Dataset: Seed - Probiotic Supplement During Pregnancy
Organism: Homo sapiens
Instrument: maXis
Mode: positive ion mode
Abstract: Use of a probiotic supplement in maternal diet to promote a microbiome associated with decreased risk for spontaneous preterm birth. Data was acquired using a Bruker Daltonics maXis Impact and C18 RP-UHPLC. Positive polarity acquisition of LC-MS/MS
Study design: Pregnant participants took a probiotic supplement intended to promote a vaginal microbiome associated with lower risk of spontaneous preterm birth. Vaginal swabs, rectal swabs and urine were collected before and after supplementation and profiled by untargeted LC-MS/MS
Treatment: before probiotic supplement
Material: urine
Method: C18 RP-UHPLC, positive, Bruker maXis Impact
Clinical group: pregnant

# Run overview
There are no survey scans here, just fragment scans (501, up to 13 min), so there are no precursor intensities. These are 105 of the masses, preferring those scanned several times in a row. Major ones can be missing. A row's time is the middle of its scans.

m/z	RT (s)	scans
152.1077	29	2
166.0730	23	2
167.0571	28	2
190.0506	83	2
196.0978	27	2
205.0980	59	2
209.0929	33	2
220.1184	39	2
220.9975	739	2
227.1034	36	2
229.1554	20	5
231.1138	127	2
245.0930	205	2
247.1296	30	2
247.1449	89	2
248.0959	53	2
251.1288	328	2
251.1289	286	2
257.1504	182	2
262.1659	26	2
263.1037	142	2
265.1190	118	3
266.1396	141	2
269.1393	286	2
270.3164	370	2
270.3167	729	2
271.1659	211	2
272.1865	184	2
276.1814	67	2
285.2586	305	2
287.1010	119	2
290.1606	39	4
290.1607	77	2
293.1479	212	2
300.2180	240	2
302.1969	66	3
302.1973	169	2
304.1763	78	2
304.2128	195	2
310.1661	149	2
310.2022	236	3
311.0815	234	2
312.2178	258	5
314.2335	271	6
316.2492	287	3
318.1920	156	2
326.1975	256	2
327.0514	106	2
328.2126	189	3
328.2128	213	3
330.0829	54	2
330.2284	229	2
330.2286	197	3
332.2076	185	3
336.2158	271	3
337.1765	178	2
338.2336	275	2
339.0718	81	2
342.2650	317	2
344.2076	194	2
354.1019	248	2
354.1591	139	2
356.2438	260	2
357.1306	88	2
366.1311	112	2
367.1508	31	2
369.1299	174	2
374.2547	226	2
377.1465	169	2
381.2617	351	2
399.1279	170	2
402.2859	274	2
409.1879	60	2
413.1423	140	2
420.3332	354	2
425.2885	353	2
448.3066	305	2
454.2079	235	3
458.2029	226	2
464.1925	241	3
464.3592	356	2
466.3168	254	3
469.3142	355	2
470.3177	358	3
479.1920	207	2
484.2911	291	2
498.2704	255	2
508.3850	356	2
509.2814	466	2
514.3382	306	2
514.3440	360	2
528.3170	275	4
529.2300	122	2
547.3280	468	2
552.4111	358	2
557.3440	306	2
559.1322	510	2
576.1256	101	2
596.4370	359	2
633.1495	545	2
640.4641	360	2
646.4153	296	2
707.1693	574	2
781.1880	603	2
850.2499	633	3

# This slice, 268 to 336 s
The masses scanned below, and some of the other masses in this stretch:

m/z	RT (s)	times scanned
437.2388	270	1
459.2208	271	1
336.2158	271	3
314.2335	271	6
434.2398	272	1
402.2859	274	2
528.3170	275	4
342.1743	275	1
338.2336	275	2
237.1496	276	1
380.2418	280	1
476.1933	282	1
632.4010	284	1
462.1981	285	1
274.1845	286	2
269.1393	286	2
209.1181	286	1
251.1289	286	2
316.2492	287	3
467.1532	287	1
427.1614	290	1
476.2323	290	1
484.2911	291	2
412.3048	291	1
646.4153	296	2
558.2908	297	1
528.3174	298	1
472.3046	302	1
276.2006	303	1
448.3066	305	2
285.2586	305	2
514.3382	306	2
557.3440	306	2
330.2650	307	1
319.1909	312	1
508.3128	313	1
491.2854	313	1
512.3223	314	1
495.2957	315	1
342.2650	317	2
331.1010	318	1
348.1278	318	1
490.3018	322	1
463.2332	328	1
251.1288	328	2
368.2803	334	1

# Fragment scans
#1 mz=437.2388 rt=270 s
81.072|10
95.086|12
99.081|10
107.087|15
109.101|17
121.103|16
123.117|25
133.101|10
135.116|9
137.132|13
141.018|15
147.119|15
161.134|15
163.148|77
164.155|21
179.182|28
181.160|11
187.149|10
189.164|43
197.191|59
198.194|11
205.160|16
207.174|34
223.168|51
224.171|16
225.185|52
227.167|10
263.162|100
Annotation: Ion C20H37O10+, likely [M+H]+ of C20H36O10; structure open. Class: Fatty Acyls.
Annotated peaks:
m/z 95.086 C7H11+
m/z 99.081 C6H11O+
m/z 109.101 C8H13+
m/z 121.103 C9H13+
m/z 123.117 C9H15+
m/z 133.101 C10H13+
m/z 141.018 C6H5O4+
m/z 161.134 C12H17+
m/z 163.148 C12H19+
m/z 181.160 C12H21O+
m/z 187.149 C14H19+
m/z 189.164 C14H21+
m/z 197.191 C13H25O+
m/z 205.160 C14H21O+
m/z 225.185 C14H25O2+

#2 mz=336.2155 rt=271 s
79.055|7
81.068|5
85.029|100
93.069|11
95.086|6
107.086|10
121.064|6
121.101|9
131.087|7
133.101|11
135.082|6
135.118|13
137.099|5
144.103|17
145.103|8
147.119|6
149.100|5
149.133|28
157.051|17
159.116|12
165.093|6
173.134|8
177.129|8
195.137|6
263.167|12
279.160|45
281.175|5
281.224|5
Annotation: Composition C17H31NNaO4+; not identified further. This ion alone may not settle the call.
Annotated peaks:
m/z 79.055 C6H7+
m/z 85.029 C4H5O2+
m/z 93.069 C7H9+
m/z 95.086 C7H11+
m/z 107.086 C8H11+
m/z 121.101 C9H13+
m/z 131.087 C10H11+
m/z 135.118 C10H15+
m/z 144.103 C7H14NO2+ (loss of C10H17NaO2)
m/z 149.133 C11H17+ (loss of C6H14NNaO4)
m/z 173.134 C13H17+
m/z 177.129 C12H17O+
m/z 195.137 C10H20NaO2+ (loss of C7H11NO2)
m/z 263.167 C16H23O3+

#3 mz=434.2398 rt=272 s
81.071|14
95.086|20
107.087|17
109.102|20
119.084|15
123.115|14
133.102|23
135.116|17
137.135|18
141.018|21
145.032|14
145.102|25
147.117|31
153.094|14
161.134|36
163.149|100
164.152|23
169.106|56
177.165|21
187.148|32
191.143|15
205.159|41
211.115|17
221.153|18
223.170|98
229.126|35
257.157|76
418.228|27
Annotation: Ion formula probably C20H36NO9+.
Annotated peaks:
m/z 81.071 C6H9+
m/z 95.086 C7H11+
m/z 109.102 C8H13+
m/z 133.102 C10H13+
m/z 141.018 C6H5O4+
m/z 145.102 C11H13+
m/z 147.117 C11H15+
m/z 161.134 C12H17+
m/z 163.149 C12H19+
m/z 177.165 C13H21+
m/z 187.148 C14H19+
m/z 205.159 C14H21O+
m/z 223.170 C14H23O2+

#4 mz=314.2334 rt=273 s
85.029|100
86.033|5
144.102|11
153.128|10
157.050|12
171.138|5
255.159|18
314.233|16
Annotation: acylcarnitine; CAR 10:1; C17H31NO4; [M+H]+.
Annotated peaks:
m/z 85.029 C4H5O2+
m/z 144.102 C7H14NO2+ (loss of C10H18O2)
m/z 153.128 C10H17O+ (loss of C7H15NO3)
m/z 157.050 C7H9O4+ (loss of C10H23N)
m/z 171.138 C10H19O2+ (loss of C7H13NO2)
m/z 255.159 C14H23O4+ (loss of C3H9N)
m/z 314.233 C17H32NO4+ precursor

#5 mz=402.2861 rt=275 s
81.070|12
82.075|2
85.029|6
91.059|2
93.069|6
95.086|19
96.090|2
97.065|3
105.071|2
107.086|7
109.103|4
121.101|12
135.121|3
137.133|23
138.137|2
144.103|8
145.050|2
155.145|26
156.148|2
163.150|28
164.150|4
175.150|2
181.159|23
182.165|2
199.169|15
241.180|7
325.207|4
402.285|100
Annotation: Ion C21H40NO6+, likely [M+H]+ of C21H39NO6; structure open.
Annotated peaks:
m/z 81.070 C6H9+
m/z 85.029 C4H5O2+
m/z 93.069 C7H9+
m/z 95.086 C7H11+
m/z 97.065 C6H9O+
m/z 105.071 C8H9+
m/z 107.086 C8H11+
m/z 121.101 C9H13+
m/z 137.133 C10H17+
m/z 144.103 C7H14NO2+
m/z 145.050 C6H9O4+
m/z 155.145 C10H19O+
m/z 163.150 C12H19+
m/z 181.159 C12H21O+
m/z 199.169 C12H23O2+
m/z 402.285 C21H40NO6+ precursor

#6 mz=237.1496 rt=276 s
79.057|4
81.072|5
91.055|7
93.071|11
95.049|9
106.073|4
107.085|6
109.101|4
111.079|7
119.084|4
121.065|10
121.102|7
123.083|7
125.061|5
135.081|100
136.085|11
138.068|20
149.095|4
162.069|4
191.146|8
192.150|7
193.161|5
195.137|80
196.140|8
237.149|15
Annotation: Ion formula probably C14H21O3+. This spectrum alone may not be enough to confirm it.
Annotated peaks:
m/z 91.055 C7H7+ (loss of C7H14O3)
m/z 93.071 C7H9+ (loss of C7H12O3)
m/z 95.049 C6H7O+ (loss of C8H14O2)
m/z 107.085 C8H11+ (loss of C6H10O3)
m/z 121.065 C8H9O+ (loss of C6H12O2)
m/z 121.102 C9H13+ (loss of C5H8O3)
m/z 125.061 C7H9O2+ (loss of C7H12O)
m/z 135.081 C9H11O+ (loss of C5H10O2)
m/z 138.068 C8H10O2+•
m/z 237.149 C14H21O3+ precursor

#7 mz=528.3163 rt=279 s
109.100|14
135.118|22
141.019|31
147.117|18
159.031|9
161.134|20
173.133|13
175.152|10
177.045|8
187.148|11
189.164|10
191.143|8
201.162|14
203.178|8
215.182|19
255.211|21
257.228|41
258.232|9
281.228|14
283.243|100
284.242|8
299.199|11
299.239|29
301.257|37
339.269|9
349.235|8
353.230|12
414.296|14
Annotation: Ion C27H46NO9+, likely [M+NH4]+ of C27H42O9; structure open. Class: Steroids and steroid derivatives.
Annotated peaks:
m/z 135.118 C10H15+
m/z 141.019 C6H5O4+
m/z 147.117 C11H15+
m/z 161.134 C12H17+
m/z 173.133 C13H17+
m/z 189.164 C14H21+
m/z 191.143 C13H19O+
m/z 255.211 C19H27+
m/z 257.228 C19H29+
m/z 281.228 C21H29+
m/z 283.243 C21H31+
m/z 299.239 C21H31O+
m/z 339.269 C24H35O+

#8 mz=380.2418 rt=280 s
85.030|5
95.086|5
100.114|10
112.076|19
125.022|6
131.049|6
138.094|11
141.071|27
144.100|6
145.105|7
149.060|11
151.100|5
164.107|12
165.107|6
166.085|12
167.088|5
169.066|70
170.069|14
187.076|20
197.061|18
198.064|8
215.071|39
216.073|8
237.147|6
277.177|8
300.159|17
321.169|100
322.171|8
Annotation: Composition C19H35NNaO5+; not identified further. This ion alone may not settle the call.
Annotated peaks:
m/z 85.030 C4H5O2+
m/z 95.086 C7H11+
m/z 112.076 C6H10NO+
m/z 125.022 C4H6NaO3+
m/z 141.071 C11H9+
m/z 149.060 C9H9O2+
m/z 164.107 C10H14NO+
m/z 166.085 C7H13NNaO2+
m/z 169.066 C12H9O+
m/z 187.076 C12H11O2+
m/z 237.147 C12H22NaO3+ (loss of C7H13NO2)
m/z 321.169 C16H26NaO5+ (loss of C3H9N)

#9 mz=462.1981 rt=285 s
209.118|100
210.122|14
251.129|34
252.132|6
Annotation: Ion C20H32NO11+, likely [M+NH4]+ of C20H28O11; structure open.
Annotated peaks:
m/z 209.118 C12H17O3+
m/z 251.129 C14H19O4+

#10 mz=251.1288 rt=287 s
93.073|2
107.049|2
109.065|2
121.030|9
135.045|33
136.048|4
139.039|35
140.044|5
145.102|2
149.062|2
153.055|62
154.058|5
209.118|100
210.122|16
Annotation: Ion C14H19O4+, likely [M+H]+ of C14H18O4; structure open.
Annotated peaks:
m/z 121.030 C7H5O2+ (loss of C7H14O2)
m/z 135.045 C8H7O2+ (loss of C6H12O2)
m/z 139.039 C7H7O3+ (loss of C7H12O)
m/z 153.055 C8H9O3+ (loss of C6H10O)
m/z 209.118 C12H17O3+ (loss of C2H2O)

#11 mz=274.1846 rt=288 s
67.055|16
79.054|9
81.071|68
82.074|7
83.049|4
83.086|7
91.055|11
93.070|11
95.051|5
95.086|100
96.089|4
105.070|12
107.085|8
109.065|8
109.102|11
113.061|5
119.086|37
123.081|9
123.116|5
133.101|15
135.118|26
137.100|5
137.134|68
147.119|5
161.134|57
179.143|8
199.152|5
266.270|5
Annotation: Ion formula probably C14H28NO2S+.
Annotated peaks:
m/z 67.055 C5H7+
m/z 79.054 C6H7+
m/z 81.071 C6H9+ (loss of C8H19NO2S)
m/z 83.049 C5H7O+ (loss of C9H21NOS)
m/z 83.086 C6H11+ (loss of C8H17NO2S)
m/z 91.055 C7H7+
m/z 93.070 C7H9+
m/z 95.051 C6H7O+
m/z 95.086 C7H11+ (loss of C7H17NO2S)
m/z 105.070 C8H9+
m/z 107.085 C8H11+
m/z 109.065 C7H9O+
m/z 109.102 C8H13+ (loss of C6H15NO2S)
m/z 113.061 C6H9O2+ (loss of C8H19NS)
m/z 119.086 C9H11+
m/z 123.081 C8H11O+
m/z 133.101 C10H13+
m/z 135.118 C10H15+
m/z 137.134 C10H17+ (loss of C4H11NO2S)
m/z 161.134 C12H17+
m/z 179.143 C12H19O+
m/z 199.152 C12H23S+ (loss of C2H5NO2)

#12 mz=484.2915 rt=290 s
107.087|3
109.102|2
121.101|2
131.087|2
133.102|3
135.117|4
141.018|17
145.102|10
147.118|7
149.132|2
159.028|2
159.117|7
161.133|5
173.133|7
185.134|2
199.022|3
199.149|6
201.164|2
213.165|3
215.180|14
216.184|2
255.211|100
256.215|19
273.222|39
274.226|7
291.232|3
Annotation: [M+NH4]+ of C25H38O8; probably Androsterone glucuronide, CC12CCC3C(CCC4CC(OC5OC(C(=O)O)C(O)C(O)C5O)CCC43C)C1CCC2=O or a near isomer. Class: Steroids and steroid derivatives.
Annotated peaks:
m/z 135.117 C10H15+
m/z 141.018 C6H5O4+
m/z 145.102 C11H13+
m/z 147.118 C11H15+
m/z 159.117 C12H15+
m/z 161.133 C12H17+
m/z 173.133 C13H17+
m/z 199.149 C15H19+
m/z 215.180 C16H23+
m/z 255.211 C19H27+
m/z 273.222 C19H29O+

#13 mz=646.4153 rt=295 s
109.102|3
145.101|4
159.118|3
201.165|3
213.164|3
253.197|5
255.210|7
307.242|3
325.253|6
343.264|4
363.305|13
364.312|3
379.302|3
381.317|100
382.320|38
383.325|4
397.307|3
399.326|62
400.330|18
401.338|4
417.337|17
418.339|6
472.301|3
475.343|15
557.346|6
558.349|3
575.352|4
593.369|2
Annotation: Ion C33H60NO11+, likely [M+NH4]+ of C33H56O11; structure open.

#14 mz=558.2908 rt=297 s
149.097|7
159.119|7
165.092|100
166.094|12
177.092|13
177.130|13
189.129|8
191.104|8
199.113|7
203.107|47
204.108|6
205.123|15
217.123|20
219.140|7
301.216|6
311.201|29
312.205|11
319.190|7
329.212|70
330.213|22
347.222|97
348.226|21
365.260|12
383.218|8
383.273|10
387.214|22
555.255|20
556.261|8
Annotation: Ion C27H44NO11+, likely [M+NH4]+ of C27H40O11; structure open.
Annotated peaks:
m/z 149.097 C10H13O+
m/z 165.092 C10H13O2+
m/z 177.092 C11H13O2+
m/z 189.129 C13H17O+
m/z 199.113 C14H15O+
m/z 203.107 C13H15O2+
m/z 205.123 C13H17O2+
m/z 217.123 C14H17O2+
m/z 219.140 C14H19O2+
m/z 301.216 C20H29O2+
m/z 329.212 C21H29O3+
m/z 347.222 C21H31O4+
m/z 365.260 C21H35NO4+•

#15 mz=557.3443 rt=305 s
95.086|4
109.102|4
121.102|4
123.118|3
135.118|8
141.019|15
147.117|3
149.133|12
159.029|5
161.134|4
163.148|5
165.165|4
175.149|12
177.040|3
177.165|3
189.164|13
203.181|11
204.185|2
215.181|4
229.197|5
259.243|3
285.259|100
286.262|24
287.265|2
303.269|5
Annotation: Ion C28H49N2O9+, likely [M+NH4]+ of C28H45NO9; structure open. Class: Steroids and steroid derivatives.
Structure candidates for C28H45NO9 [M+NH4]+, most likely first:
CC(OC1OC(C(=O)O)C(O)C(O)C1O)C1CCC2C3CCC4CC(OC(N)=O)CCC4(C)C3CCC12C (in silico): 0.07
CC(OC(N)=O)C1CCC2C3CCC4CC(OC5OC(C(=O)O)C(O)C(O)C5O)CCC4(C)C3CCC12C (in silico): 0.03
none of these: 0.90
Annotated peaks:
m/z 95.086 C7H11+
m/z 109.102 C8H13+
m/z 135.118 C10H15+
m/z 141.019 C6H5O4+
m/z 149.133 C11H17+
m/z 159.029 C6H7O5+
m/z 161.134 C12H17+
m/z 163.148 C12H19+
m/z 175.149 C13H19+
m/z 189.164 C14H21+
m/z 203.181 C15H23+
m/z 215.181 C16H23+
m/z 229.197 C17H25+
m/z 285.259 C21H33+
m/z 303.269 C21H35O+

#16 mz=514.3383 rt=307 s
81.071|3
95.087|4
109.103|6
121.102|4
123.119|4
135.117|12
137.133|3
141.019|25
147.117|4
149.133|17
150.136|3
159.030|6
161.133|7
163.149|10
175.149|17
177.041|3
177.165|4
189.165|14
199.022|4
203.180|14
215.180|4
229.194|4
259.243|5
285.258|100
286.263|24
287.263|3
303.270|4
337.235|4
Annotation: [M+NH4]+ of C27H44O8; a weak lead is Pregnanediol glucuronide, CC(O)C1CCC2C3CCC4CC(OC5OC(C(=O)O)C(O)C(O)C5O)CCC4(C)C3CCC12C or something close to it. Class: Steroids and steroid derivatives.
Annotated peaks:
m/z 95.087 C7H11+
m/z 109.103 C8H13+
m/z 121.102 C9H13+
m/z 135.117 C10H15+
m/z 141.019 C6H5O4+
m/z 147.117 C11H15+
m/z 149.133 C11H17+
m/z 159.030 C6H7O5+
m/z 161.133 C12H17+
m/z 163.149 C12H19+
m/z 175.149 C13H19+
m/z 177.165 C13H21+
m/z 189.165 C14H21+
m/z 203.180 C15H23+
m/z 259.243 C19H31+
m/z 285.258 C21H33+

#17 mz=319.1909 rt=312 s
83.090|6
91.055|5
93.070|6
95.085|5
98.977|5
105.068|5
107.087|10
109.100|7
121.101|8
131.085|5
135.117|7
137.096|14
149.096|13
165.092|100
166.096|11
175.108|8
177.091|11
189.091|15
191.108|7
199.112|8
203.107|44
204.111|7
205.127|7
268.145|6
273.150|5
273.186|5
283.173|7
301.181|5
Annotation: Ion C19H27O4+, likely [M+H]+ of C19H26O4; structure open.
Annotated peaks:
m/z 91.055 C7H7+
m/z 93.070 C7H9+
m/z 95.085 C7H11+
m/z 121.101 C9H13+ (loss of C10H14O4)
m/z 135.117 C10H15+ (loss of C9H12O4)
m/z 137.096 C9H13O+ (loss of C10H14O3)
m/z 165.092 C10H13O2+ (loss of C9H14O2)
m/z 189.091 C12H13O2+ (loss of C7H14O2)
m/z 191.108 C12H15O2+ (loss of C7H12O2)
m/z 199.112 C14H15O+ (loss of C5H12O3)
m/z 203.107 C13H15O2+ (loss of C6H12O2)
m/z 273.150 C17H21O3+ (loss of C2H6O)
m/z 273.186 C18H25O2+ (loss of CH2O2)
m/z 301.181 C19H25O3+ (loss of H2O)

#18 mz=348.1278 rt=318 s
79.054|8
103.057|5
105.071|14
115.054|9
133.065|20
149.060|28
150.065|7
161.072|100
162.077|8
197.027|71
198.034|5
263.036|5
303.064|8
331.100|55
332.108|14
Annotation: Ion formula probably C18H22NO4S+.

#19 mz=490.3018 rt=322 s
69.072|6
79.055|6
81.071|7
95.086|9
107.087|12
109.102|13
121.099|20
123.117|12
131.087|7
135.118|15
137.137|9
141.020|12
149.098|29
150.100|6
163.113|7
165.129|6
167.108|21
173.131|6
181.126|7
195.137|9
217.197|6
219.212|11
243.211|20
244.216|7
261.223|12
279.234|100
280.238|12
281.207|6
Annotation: Ion formula probably C28H44NO4S+. This scan alone may not settle the call.
Annotated peaks:
m/z 79.055 C6H7+
m/z 81.071 C6H9+
m/z 95.086 C7H11+
m/z 109.102 C8H13+
m/z 123.117 C9H15+
m/z 135.118 C10H15+
m/z 141.020 C6H5O4+
m/z 163.113 C11H15O+
m/z 165.129 C11H17O+
m/z 167.108 C10H15O2+
m/z 219.212 C16H27+
m/z 243.211 C18H27+
m/z 261.223 C18H29O+
m/z 279.234 C18H31O2+

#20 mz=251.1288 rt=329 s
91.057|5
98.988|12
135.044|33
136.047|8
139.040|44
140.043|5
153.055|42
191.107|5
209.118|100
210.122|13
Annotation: Ion C14H19O4+, likely [M+H]+ of C14H18O4; structure open.
Annotated peaks:
m/z 135.044 C8H7O2+ (loss of C6H12O2)
m/z 139.040 C7H7O3+ (loss of C7H12O)
m/z 153.055 C8H9O3+ (loss of C6H10O)
m/z 209.118 C12H17O3+ (loss of C2H2O)

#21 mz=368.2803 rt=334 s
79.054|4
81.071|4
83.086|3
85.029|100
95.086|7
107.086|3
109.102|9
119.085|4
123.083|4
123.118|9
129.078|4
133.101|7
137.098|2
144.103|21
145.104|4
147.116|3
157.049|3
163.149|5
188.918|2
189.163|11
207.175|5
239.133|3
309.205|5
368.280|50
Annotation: Lipid: CAR 14:2 (C21H37NO4, [M+H]+).
Annotated peaks:
m/z 79.054 C6H7+
m/z 85.029 C4H5O2+
m/z 95.086 C7H11+
m/z 109.102 C8H13+
m/z 123.118 C9H15+
m/z 133.101 C10H13+
m/z 144.103 C7H14NO2+
m/z 163.149 C12H19+
m/z 207.175 C14H23O+ (loss of C7H15NO3)
m/z 368.280 C21H38NO4+ precursor

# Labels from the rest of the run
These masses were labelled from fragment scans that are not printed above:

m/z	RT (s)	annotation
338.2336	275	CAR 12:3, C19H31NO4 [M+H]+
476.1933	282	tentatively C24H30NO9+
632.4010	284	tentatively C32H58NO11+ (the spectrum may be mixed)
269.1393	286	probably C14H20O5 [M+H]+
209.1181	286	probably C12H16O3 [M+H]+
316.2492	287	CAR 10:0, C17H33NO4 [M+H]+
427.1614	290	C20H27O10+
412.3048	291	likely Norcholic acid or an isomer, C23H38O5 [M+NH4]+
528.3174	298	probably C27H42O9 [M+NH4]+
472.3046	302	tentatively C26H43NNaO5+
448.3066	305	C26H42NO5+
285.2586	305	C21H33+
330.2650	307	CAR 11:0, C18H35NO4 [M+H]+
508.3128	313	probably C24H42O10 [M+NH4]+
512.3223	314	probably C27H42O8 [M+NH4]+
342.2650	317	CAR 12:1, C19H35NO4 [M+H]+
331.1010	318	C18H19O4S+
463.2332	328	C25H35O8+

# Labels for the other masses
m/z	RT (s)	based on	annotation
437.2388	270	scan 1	probably C20H36O10 [M+H]+
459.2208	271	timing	probably [M+Na]+ of the molecule that gives 437.2388 (C20H36O10)
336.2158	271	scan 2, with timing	probably [M+Na]+ of the molecule that gives 314.2335 (CAR 10:1)
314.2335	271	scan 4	CAR 10:1, C17H31NO4 [M+H]+
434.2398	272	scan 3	tentatively C20H36NO9+
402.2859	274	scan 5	probably C21H39NO6 [M+H]+
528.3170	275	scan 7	probably C27H42O9 [M+NH4]+
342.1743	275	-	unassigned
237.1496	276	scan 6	tentatively C14H21O3+
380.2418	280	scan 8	probably C19H35NNaO5+
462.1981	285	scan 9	probably C20H28O11 [M+NH4]+
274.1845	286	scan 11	tentatively C14H28NO2S+
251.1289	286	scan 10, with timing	probably [M+H-H2O]+ of the molecule that gives 269.1393 (C14H20O5)
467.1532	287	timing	probably [M+Na]+ of the molecule that gives 462.1981 (C20H28O11)
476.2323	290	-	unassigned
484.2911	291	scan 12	likely Androsterone glucuronide or an isomer, C25H38O8 [M+NH4]+
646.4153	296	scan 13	probably C33H56O11 [M+NH4]+
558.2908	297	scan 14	probably C27H40O11 [M+NH4]+
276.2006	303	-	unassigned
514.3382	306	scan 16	tentatively Pregnanediol glucuronide or an isomer, C27H44O8 [M+NH4]+
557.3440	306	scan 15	probably C28H45NO9 [M+NH4]+
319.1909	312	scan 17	probably C19H26O4 [M+H]+
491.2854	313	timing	probably [M+H]+ of the molecule that gives 508.3128 (C24H42O10)
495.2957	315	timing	probably [M+H]+ of the molecule that gives 512.3223 (C27H42O8)
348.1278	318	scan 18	tentatively C18H22NO4S+
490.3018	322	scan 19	tentatively C28H44NO4S+
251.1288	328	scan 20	probably C14H18O4 [M+H]+
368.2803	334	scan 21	CAR 14:2, C21H37NO4 [M+H]+

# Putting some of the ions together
- At 270 s, 2 masses probably come from one molecule, C20H36O10: 437.2388 [M+H]+ and 459.2208 [M+Na]+.
- At 271 s, 2 masses probably come from one molecule, CAR 10:1 (C17H31NO4): 314.2335 [M+H]+ and 336.2158 [M+Na]+.
- At 285 s, 2 masses probably come from one molecule, C20H28O11: 462.1981 [M+NH4]+ and 467.1532 [M+Na]+.
- At 286 s, 2 masses probably come from one molecule, C14H20O5: 269.1393 [M+H]+ and 251.1289 [M+H-H2O]+.
- At 313 s, 2 masses probably come from one molecule, C24H42O10: 508.3128 [M+NH4]+ and 491.2854 [M+H]+.
- At 314 s, 2 masses probably come from one molecule, C27H42O8: 512.3223 [M+NH4]+ and 495.2957 [M+H]+.